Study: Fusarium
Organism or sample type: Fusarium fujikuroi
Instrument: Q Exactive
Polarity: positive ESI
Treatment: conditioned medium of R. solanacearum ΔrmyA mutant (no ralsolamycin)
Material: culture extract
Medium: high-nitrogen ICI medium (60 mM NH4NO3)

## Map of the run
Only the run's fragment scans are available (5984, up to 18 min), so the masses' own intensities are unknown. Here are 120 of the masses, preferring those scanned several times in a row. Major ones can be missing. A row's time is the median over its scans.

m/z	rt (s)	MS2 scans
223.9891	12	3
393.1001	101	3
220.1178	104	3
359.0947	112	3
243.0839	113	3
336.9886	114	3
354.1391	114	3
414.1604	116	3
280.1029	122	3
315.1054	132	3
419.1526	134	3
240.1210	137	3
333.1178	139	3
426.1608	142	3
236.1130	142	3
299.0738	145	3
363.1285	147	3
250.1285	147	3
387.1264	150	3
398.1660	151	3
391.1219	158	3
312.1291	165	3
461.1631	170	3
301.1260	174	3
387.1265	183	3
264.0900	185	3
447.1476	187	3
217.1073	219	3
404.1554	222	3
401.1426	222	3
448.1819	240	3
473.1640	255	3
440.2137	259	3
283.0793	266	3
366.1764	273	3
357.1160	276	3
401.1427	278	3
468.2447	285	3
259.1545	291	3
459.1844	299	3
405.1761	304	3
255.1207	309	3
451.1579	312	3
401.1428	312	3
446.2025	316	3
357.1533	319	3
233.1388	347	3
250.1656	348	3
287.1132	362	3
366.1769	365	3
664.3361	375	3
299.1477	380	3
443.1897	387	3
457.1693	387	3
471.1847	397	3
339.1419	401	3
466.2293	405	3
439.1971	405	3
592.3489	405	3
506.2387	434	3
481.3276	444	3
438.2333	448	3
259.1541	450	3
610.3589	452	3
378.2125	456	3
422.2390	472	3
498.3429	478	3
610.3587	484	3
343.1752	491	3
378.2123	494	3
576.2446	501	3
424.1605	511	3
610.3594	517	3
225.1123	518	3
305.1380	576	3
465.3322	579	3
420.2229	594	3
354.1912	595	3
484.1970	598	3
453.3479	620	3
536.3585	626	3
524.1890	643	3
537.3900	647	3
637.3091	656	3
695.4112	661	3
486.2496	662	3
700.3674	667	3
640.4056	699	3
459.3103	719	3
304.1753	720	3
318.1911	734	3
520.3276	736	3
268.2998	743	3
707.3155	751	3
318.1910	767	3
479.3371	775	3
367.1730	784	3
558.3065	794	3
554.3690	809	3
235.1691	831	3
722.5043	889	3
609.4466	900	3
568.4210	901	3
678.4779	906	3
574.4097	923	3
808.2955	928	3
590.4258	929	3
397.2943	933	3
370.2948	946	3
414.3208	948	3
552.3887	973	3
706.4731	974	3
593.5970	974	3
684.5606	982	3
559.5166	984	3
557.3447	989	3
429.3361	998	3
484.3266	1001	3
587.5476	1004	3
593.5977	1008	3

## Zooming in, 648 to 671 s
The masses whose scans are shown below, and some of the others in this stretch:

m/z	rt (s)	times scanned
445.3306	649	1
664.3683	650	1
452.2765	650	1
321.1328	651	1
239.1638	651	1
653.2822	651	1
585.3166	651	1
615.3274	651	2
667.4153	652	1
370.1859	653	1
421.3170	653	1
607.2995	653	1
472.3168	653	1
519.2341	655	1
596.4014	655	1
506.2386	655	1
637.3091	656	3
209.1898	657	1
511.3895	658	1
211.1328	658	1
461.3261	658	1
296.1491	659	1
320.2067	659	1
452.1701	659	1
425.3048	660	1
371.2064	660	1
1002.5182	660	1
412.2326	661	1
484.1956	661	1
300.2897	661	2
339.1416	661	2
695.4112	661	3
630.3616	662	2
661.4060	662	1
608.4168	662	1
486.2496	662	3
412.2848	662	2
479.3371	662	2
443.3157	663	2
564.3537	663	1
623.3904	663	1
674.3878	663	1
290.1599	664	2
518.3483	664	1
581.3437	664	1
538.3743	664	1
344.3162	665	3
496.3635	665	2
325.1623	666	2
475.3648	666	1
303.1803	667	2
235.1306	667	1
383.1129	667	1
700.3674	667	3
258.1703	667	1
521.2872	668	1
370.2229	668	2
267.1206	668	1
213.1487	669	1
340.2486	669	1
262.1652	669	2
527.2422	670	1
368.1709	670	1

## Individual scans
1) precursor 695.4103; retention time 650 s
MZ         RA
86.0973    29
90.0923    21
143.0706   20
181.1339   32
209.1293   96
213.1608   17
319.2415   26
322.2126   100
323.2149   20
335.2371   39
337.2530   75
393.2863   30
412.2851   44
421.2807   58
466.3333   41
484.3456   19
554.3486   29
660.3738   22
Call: Mass differences fit H2O + NH3 to 660.3738. Fragments with one fitting formula: 90.0923 C4H12NO+, 86.0973 C5H12N+. Commonly read as 86.0973 (leucine or isoleucine immonium), though other structures fit.

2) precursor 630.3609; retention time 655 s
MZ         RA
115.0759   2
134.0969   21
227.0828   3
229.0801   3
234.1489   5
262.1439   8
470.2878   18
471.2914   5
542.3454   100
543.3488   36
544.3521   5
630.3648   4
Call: Best ion formula, uncertain: C33H53NNaO9+. Another ion of the same compound would help confirm this.
Peaks:
134.0969 C9H12N+
470.2878 C26H41NNaO5+
542.3454 C30H49NNaO6+ (C3H4O3 lost)
630.3648 C33H53NNaO9+ precursor

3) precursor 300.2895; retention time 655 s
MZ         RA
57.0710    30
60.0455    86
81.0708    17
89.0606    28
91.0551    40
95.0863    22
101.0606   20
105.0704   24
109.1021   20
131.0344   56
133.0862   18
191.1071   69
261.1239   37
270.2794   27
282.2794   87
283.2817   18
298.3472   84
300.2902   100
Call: Composition C18H38NO2+; not identified further.
Ranked candidates for C18H37NO2 [M+H]+:
3-dehydro-sphinganine, CCCCCCCCCCCCCCCC(=O)C(N)CO, p=0.08
something else, p=0.92
Peaks:
57.0710 C4H9+
60.0455 C2H6NO+
81.0708 C6H9+
91.0551 C7H7+
95.0863 C7H11+
101.0606 C5H9O2+
105.0704 C8H9+
109.1021 C8H13+
270.2794 C17H36NO+ (CH2O lost)
282.2794 C18H36NO+ (H2O lost)
300.2902 C18H38NO2+ precursor

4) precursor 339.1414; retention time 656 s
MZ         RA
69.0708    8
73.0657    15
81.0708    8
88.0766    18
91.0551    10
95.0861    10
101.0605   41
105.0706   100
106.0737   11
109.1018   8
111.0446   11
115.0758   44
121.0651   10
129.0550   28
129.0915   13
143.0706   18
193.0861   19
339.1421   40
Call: C15H24NaO7+; most likely C15H24O7 as [M+Na]+. No structure assigned. Another ion of the same compound would help confirm this.
Peaks:
69.0708 C5H9+
73.0657 C4H9O+
81.0708 C6H9+
91.0551 C7H7+
95.0861 C7H11+
101.0605 C5H9O2+
105.0706 C8H9+
109.1018 C8H13+
111.0446 C6H7O2+
115.0758 C6H11O2+
121.0651 C8H9O+
129.0550 C6H9O3+
129.0915 C7H13O2+
193.0861 C11H13O3+
339.1421 C15H24NaO7+ precursor

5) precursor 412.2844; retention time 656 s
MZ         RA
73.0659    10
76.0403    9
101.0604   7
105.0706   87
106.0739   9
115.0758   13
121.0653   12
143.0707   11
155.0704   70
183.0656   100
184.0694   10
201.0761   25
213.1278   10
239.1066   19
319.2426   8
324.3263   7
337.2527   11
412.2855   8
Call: Best ion formula, uncertain: C26H38NO3+.
Peaks:
73.0659 C4H9O+
76.0403 C2H6NO2+
101.0604 C5H9O2+
105.0706 C8H9+
115.0758 C6H11O2+
121.0653 C8H9O+
155.0704 C8H11O3+
213.1278 C15H17O+
239.1066 C16H15O2+
319.2426 C24H31+ (C2H7NO3 lost)
337.2527 C24H33O+ (C2H5NO2 lost)
412.2855 C26H38NO3+ precursor

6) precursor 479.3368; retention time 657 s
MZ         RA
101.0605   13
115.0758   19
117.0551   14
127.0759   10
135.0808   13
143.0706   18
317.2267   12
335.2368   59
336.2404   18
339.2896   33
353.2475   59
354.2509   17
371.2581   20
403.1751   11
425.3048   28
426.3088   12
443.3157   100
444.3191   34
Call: C28H47O6+; most likely C28H46O6 as [M+H]+. No structure assigned.

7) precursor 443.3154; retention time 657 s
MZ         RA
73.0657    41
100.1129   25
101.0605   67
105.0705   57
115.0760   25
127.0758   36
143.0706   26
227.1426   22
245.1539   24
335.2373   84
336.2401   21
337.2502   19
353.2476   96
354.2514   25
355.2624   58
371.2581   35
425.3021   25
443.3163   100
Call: Composition C28H43O4+; not identified further. Likely class: Steroids and steroid derivatives.
Ranked candidates for C28H46O6 [M+H-2H2O]+:
CC(CCC(=O)OCC=CCO)C1CCC2C3C(O)CC4CC(O)CCC4(C)C3CC(O)C12C, p=0.14
something else, p=0.86
Peaks:
73.0657 C4H9O+
101.0605 C5H9O2+
105.0705 C8H9+
115.0760 C6H11O2+
127.0758 C7H11O2+
227.1426 C16H19O+
245.1539 C16H21O2+
353.2476 C24H33O2+ (C4H10O2 lost)
355.2624 C24H35O2+ (C4H8O2 lost)
371.2581 C24H35O3+ (C4H8O lost)
443.3163 C28H43O4+ precursor

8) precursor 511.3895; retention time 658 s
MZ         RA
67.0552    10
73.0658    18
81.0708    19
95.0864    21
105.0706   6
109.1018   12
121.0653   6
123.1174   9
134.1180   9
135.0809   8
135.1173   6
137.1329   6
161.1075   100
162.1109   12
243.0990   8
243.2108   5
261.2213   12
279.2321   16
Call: Best ion formula, uncertain: C32H51N2O3+.
Peaks:
67.0552 C5H7+
73.0658 C4H9O+
81.0708 C6H9+
95.0864 C7H11+
105.0706 C8H9+
109.1018 C8H13+
121.0653 C8H9O+
123.1174 C9H15+
134.1180 C6H16NO2+
135.0809 C9H11O+
135.1173 C10H15+
137.1329 C10H17+
161.1075 C10H13N2+
243.2108 C18H27+
261.2213 C18H29O+
279.2321 C18H31O2+

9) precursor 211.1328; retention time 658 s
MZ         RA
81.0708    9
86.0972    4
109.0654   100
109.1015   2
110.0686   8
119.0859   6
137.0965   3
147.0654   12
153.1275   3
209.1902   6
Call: Composition C12H19O3+; not identified further.
Peaks:
81.0708 C6H9+
109.0654 C7H9O+
119.0859 C9H11+ (C3H8O3 lost)

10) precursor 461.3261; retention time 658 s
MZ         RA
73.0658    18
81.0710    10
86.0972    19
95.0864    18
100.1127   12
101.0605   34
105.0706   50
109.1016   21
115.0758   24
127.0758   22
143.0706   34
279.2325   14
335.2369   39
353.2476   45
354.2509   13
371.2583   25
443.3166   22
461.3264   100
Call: Elutes with scan 6, and the two masses fit one molecule, C28H46O6, as [M+H]+ there and [M+H-H2O]+ here. Without that clue: Mass differences fit H2O to 443.3166. Fragments with one fitting formula: 109.1016 C8H13+, 105.0706 C8H9+, 101.0605 C5H9O2+, 100.1127 C6H14N+, 95.0864 C7H11+, 86.0972 C5H12N+, 81.0710 C6H9+, 73.0658 C4H9O+. Commonly read as 86.0972 (leucine or isoleucine immonium), though other structures fit.

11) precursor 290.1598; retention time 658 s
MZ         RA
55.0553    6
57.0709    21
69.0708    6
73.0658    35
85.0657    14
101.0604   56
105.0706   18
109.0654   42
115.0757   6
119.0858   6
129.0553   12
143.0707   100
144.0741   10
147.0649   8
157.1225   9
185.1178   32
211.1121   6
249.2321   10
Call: C13H24NO6+; most likely C13H20O6 as [M+NH4]+. No structure assigned.
Peaks:
55.0553 C4H7+
57.0709 C4H9+
69.0708 C5H9+
73.0658 C4H9O+
85.0657 C5H9O+
101.0604 C5H9O2+
105.0706 C8H9+
109.0654 C7H9O+
115.0757 C6H11O2+
119.0858 C9H11+
129.0553 C6H9O3+
147.0649 C6H11O4+
157.1225 C9H17O2+
185.1178 C10H17O3+

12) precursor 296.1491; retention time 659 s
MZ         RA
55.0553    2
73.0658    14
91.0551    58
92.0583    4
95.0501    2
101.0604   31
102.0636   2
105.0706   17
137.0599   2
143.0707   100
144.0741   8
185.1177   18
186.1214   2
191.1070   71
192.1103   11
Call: C15H22NO5+; most likely C15H18O5 as [M+NH4]+. No structure assigned.
Peaks:
73.0658 C4H9O+
91.0551 C7H7+
101.0604 C5H9O2+
105.0706 C8H9+
185.1177 C10H17O3+
191.1070 C12H15O2+

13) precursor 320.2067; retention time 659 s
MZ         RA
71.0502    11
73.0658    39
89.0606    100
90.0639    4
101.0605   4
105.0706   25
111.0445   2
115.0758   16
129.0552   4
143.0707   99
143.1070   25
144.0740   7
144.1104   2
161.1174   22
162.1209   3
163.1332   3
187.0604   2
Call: C15H30NO6+; most likely C15H26O6 as [M+NH4]+. No structure assigned.
Peaks:
71.0502 C4H7O+
73.0658 C4H9O+
89.0606 C4H9O2+
105.0706 C8H9+
115.0758 C6H11O2+
129.0552 C6H9O3+
143.1070 C8H15O2+
161.1174 C8H17O3+

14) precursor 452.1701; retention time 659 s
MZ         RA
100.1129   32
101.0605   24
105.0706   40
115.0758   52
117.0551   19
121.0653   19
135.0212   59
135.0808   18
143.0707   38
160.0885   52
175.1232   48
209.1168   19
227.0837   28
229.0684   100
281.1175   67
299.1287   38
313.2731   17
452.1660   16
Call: Fragments with one fitting formula: 117.0551 C5H9O3+, 105.0706 C8H9+, 101.0605 C5H9O2+, 100.1129 C6H14N+.

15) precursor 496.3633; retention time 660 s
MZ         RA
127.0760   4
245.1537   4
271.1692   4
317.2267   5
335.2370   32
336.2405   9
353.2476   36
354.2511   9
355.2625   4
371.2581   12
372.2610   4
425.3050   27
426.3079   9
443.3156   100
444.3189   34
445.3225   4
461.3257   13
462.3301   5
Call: Appears at about the same time as scan 6, and together they fit one molecule, C28H46O6, as [M+H]+ there and [M+NH4]+ here. [M+NH4]+ of C28H46O6; probably CCC(O)COC(=O)CCC(C)C1CCC2C3C(=O)CC4CC(O)CCC4(C)C3CC(O)C12C or a near isomer. Likely class: Steroids and steroid derivatives.
Peaks:
245.1537 C16H21O2+
271.1692 C18H23O2+
425.3050 C28H41O3+
443.3156 C28H43O4+ (2 H2O + NH3 lost)
461.3257 C28H45O5+ (H2O + NH3 lost)

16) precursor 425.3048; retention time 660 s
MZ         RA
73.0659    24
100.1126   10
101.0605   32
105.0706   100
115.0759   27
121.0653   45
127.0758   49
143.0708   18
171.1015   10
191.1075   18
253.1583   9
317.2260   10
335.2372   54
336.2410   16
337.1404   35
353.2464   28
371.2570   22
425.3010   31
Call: Best ion formula, uncertain: C28H41O3+. Another ion of the same compound would help confirm this.
Peaks:
73.0659 C4H9O+
101.0605 C5H9O2+
105.0706 C8H9+
115.0759 C6H11O2+
121.0653 C8H9O+
127.0758 C7H11O2+
171.1015 C9H15O3+
191.1075 C12H15O2+
253.1583 C18H21O+
335.2372 C24H31O+ (C4H10O2 lost)

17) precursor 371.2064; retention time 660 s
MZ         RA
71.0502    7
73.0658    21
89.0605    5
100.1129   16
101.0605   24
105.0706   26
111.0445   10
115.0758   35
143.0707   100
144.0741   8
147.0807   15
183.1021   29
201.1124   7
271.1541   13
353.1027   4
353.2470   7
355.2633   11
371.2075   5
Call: Fragments with one fitting formula: 105.0706 C8H9+, 101.0605 C5H9O2+, 100.1129 C6H14N+, 89.0605 C4H9O2+, 73.0658 C4H9O+, 71.0502 C4H7O+.

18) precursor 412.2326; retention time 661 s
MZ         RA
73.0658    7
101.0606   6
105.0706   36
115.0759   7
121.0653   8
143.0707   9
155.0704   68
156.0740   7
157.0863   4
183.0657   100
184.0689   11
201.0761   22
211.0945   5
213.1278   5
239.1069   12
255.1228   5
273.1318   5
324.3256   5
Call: Best ion formula, uncertain: C21H34NO7+.
Peaks:
73.0658 C4H9O+
101.0606 C5H9O2+
105.0706 C8H9+
115.0759 C6H11O2+
121.0653 C8H9O+
155.0704 C8H11O3+
157.0863 C8H13O3+
183.0657 C9H11O4+
201.0761 C9H13O5+
213.1278 C15H17O+
255.1228 C13H19O5+

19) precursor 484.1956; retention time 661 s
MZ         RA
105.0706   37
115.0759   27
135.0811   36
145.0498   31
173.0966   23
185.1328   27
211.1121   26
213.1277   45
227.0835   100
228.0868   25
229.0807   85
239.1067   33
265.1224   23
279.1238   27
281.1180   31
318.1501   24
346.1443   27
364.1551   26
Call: C26H30NO8+; most likely C26H29NO8 as [M+H]+. No structure assigned.
Peaks:
105.0706 C8H9+
115.0759 C6H11O2+
135.0811 C9H11O+
145.0498 C6H9O4+
173.0966 C12H13O+
185.1328 C14H17+
211.1121 C15H15O+
213.1277 C15H17O+
239.1067 C16H15O2+
265.1224 C18H17O2+
279.1238 C15H19O5+
281.1180 C18H17O3+
318.1501 C21H20NO2+
346.1443 C22H20NO3+
364.1551 C22H22NO4+

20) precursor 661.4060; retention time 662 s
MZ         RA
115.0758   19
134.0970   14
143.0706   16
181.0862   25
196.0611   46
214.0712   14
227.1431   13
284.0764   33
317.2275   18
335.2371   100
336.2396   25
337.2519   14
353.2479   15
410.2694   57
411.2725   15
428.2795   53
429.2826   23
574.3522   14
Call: Fragments with one fitting formula: 134.0970 C9H12N+.

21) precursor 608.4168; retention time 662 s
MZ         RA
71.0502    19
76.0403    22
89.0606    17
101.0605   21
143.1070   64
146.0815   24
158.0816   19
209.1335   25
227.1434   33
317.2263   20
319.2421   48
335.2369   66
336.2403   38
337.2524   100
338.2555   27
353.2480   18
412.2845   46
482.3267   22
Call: Fragments with one fitting formula: 146.0815 C6H12NO3+, 101.0605 C5H9O2+, 89.0606 C4H9O2+, 76.0403 C2H6NO2+, 71.0502 C4H7O+. Commonly read as 89.0606 (polyethylene glycol unit), though other structures fit.

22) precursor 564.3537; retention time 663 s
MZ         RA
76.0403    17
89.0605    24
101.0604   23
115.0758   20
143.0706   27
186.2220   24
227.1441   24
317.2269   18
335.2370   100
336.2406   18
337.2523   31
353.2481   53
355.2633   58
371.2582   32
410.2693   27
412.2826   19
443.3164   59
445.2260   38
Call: C31H50NO8+; most likely C31H49NO8 as [M+H]+. No structure assigned. This scan alone may not settle the call.
Peaks:
76.0403 C2H6NO2+
101.0604 C5H9O2+
115.0758 C6H11O2+
186.2220 C12H28N+
227.1441 C16H19O+
337.2523 C24H33O+
353.2481 C24H33O2+
355.2633 C24H35O2+
371.2582 C24H35O3+
410.2693 C23H38O6+•
412.2826 C23H40O6+•
443.3164 C28H43O4+

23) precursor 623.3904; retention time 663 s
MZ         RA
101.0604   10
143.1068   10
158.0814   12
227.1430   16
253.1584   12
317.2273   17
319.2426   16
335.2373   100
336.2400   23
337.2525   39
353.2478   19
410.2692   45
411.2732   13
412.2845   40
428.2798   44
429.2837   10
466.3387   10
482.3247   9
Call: C33H55N2O9+; most likely C33H51NO9 as [M+NH4]+. No structure assigned.
Peaks:
101.0604 C5H9O2+
143.1068 C8H15O2+
158.0814 C7H12NO3+
227.1430 C16H19O+
253.1584 C18H21O+
317.2273 C24H29+
319.2426 C24H31+
335.2373 C24H31O+
337.2525 C24H33O+
353.2478 C24H33O2+
410.2692 C23H38O6+•
412.2845 C26H38NO3+
428.2798 C26H38NO4+
466.3387 C23H48NO8+

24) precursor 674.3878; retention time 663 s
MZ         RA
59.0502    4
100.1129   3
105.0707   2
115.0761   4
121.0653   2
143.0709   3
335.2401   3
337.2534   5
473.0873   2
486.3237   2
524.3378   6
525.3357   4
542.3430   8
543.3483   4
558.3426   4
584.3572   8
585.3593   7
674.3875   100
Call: Fragments with one fitting formula: 115.0761 C6H11O2+, 105.0707 C8H9+, 100.1129 C6H14N+, 59.0502 C3H7O+.

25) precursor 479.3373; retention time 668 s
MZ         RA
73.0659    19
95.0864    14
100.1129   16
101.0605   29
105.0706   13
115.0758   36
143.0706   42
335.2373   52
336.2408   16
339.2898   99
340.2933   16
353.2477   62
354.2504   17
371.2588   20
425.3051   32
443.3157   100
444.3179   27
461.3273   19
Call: Elutes with scan 15, and together they fit one molecule, C28H46O6, as [M+NH4]+ there and [M+H]+ here. That would make the ion C28H47O6+.
Peaks:
73.0659 C4H9O+
95.0864 C7H11+
101.0605 C5H9O2+
105.0706 C8H9+
115.0758 C6H11O2+
339.2898 C21H39O3+
425.3051 C28H41O3+ (3 H2O lost)
443.3157 C28H43O4+ (2 H2O lost)
461.3273 C28H45O5+ (H2O lost)

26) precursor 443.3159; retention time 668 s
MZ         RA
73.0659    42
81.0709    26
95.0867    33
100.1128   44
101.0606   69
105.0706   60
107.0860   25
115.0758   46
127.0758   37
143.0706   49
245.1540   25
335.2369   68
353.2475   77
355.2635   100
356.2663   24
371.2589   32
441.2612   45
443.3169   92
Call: Composition C28H43O4+; not identified further. Likely class: Steroids and steroid derivatives.
Ranked candidates for C28H46O6 [M+H-2H2O]+:
CC(CCC(=O)OCC=CCO)C1CCC2C3C(O)CC4CC(O)CCC4(C)C3CC(O)C12C, p=0.14
something else, p=0.86
Peaks:
73.0659 C4H9O+
81.0709 C6H9+
95.0867 C7H11+
101.0606 C5H9O2+
105.0706 C8H9+
107.0860 C8H11+
115.0758 C6H11O2+
127.0758 C7H11O2+
245.1540 C16H21O2+
353.2475 C24H33O2+ (C4H10O2 lost)
355.2635 C24H35O2+ (C4H8O2 lost)
371.2589 C24H35O3+ (C4H8O lost)
443.3169 C28H43O4+ precursor

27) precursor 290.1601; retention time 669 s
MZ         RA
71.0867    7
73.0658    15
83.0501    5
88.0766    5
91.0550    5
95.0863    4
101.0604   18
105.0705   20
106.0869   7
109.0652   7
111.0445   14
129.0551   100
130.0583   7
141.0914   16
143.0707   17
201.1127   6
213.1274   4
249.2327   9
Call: C13H24NO6+; most likely C13H20O6 as [M+NH4]+. No structure assigned.
Peaks:
71.0867 C5H11+
73.0658 C4H9O+
83.0501 C5H7O+
91.0550 C7H7+
95.0863 C7H11+
101.0604 C5H9O2+
105.0705 C8H9+
109.0652 C7H9O+
111.0445 C6H7O2+
129.0551 C6H9O3+
141.0914 C8H13O2+
201.1127 C10H17O4+ (C3H7NO2 lost)

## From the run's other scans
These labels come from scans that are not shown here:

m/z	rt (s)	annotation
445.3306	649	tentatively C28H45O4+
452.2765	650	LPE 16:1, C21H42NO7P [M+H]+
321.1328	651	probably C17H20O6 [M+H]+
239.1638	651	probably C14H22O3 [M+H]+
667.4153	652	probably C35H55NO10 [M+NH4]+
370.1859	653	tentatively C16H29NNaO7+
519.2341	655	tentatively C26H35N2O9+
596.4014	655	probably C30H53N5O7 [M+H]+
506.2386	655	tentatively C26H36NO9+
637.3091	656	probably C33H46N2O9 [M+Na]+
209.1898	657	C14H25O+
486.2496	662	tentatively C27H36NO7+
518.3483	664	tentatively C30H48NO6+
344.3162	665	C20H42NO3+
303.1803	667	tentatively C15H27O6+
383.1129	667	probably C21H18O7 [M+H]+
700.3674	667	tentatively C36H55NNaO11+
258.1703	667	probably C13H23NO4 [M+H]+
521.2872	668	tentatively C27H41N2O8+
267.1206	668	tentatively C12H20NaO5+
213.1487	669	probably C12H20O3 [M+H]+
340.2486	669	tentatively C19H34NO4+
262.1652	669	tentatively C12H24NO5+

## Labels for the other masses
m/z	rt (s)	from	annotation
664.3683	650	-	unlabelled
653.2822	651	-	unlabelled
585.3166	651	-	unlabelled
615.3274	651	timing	probably [M+H]+ of the molecule that gives 637.3091 (C33H46N2O9)
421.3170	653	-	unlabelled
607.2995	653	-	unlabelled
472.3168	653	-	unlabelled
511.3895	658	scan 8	tentatively C32H51N2O3+
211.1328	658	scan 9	C12H19O3+
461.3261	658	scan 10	unlabelled
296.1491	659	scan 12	probably C15H18O5 [M+NH4]+
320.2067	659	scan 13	probably C15H26O6 [M+NH4]+
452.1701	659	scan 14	unlabelled
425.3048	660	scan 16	tentatively C28H41O3+
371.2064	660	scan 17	unlabelled
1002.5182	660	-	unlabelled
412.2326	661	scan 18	tentatively C21H34NO7+
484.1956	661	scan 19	probably C26H29NO8 [M+H]+
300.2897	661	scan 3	C18H38NO2+
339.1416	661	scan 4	probably C15H24O7 [M+Na]+
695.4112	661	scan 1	unlabelled
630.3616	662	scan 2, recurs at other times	tentatively C33H53NNaO9+ (perhaps background, or a peak's tail)
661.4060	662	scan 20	unlabelled
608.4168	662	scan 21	unlabelled
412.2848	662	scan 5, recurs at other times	tentatively C26H38NO3+ (perhaps background, or a peak's tail)
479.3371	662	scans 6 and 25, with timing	probably [M+H]+ of the molecule that gives 496.3635 (C28H46O6)
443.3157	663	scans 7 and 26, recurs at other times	C28H43O4+ (perhaps background, or a peak's tail)
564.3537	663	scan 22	probably C31H49NO8 [M+H]+
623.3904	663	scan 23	probably C33H51NO9 [M+NH4]+
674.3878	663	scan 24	unlabelled
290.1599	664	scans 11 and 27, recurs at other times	probably C13H20O6 [M+NH4]+ (perhaps background, or a peak's tail)
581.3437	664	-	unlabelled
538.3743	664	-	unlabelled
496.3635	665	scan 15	likely CCC(O)COC(=O)CCC(C)C1CCC2C3C(=O)CC4CC(O)CCC4(C)C3CC(O)C12C or an isomer, C28H46O6 [M+NH4]+
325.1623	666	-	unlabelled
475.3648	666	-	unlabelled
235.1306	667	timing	probably [M+Na]+ of the molecule that gives 213.1487 (C12H20O3)
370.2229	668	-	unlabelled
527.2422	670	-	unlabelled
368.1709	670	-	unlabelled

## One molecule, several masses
- At 656 s, 2 masses probably come from one molecule, C33H46N2O9: 637.3091 [M+Na]+ and 615.3274 [M+H]+.
- At 665 s, 2 masses probably come from one molecule, likely CCC(O)COC(=O)CCC(C)C1CCC2C3C(=O)CC4CC(O)CCC4(C)C3CC(O)C12C or an isomer (C28H46O6): 496.3635 [M+NH4]+ and 479.3371 [M+H]+.
- At 669 s, 2 masses probably come from one molecule, C12H20O3: 213.1487 [M+H]+ and 235.1306 [M+Na]+.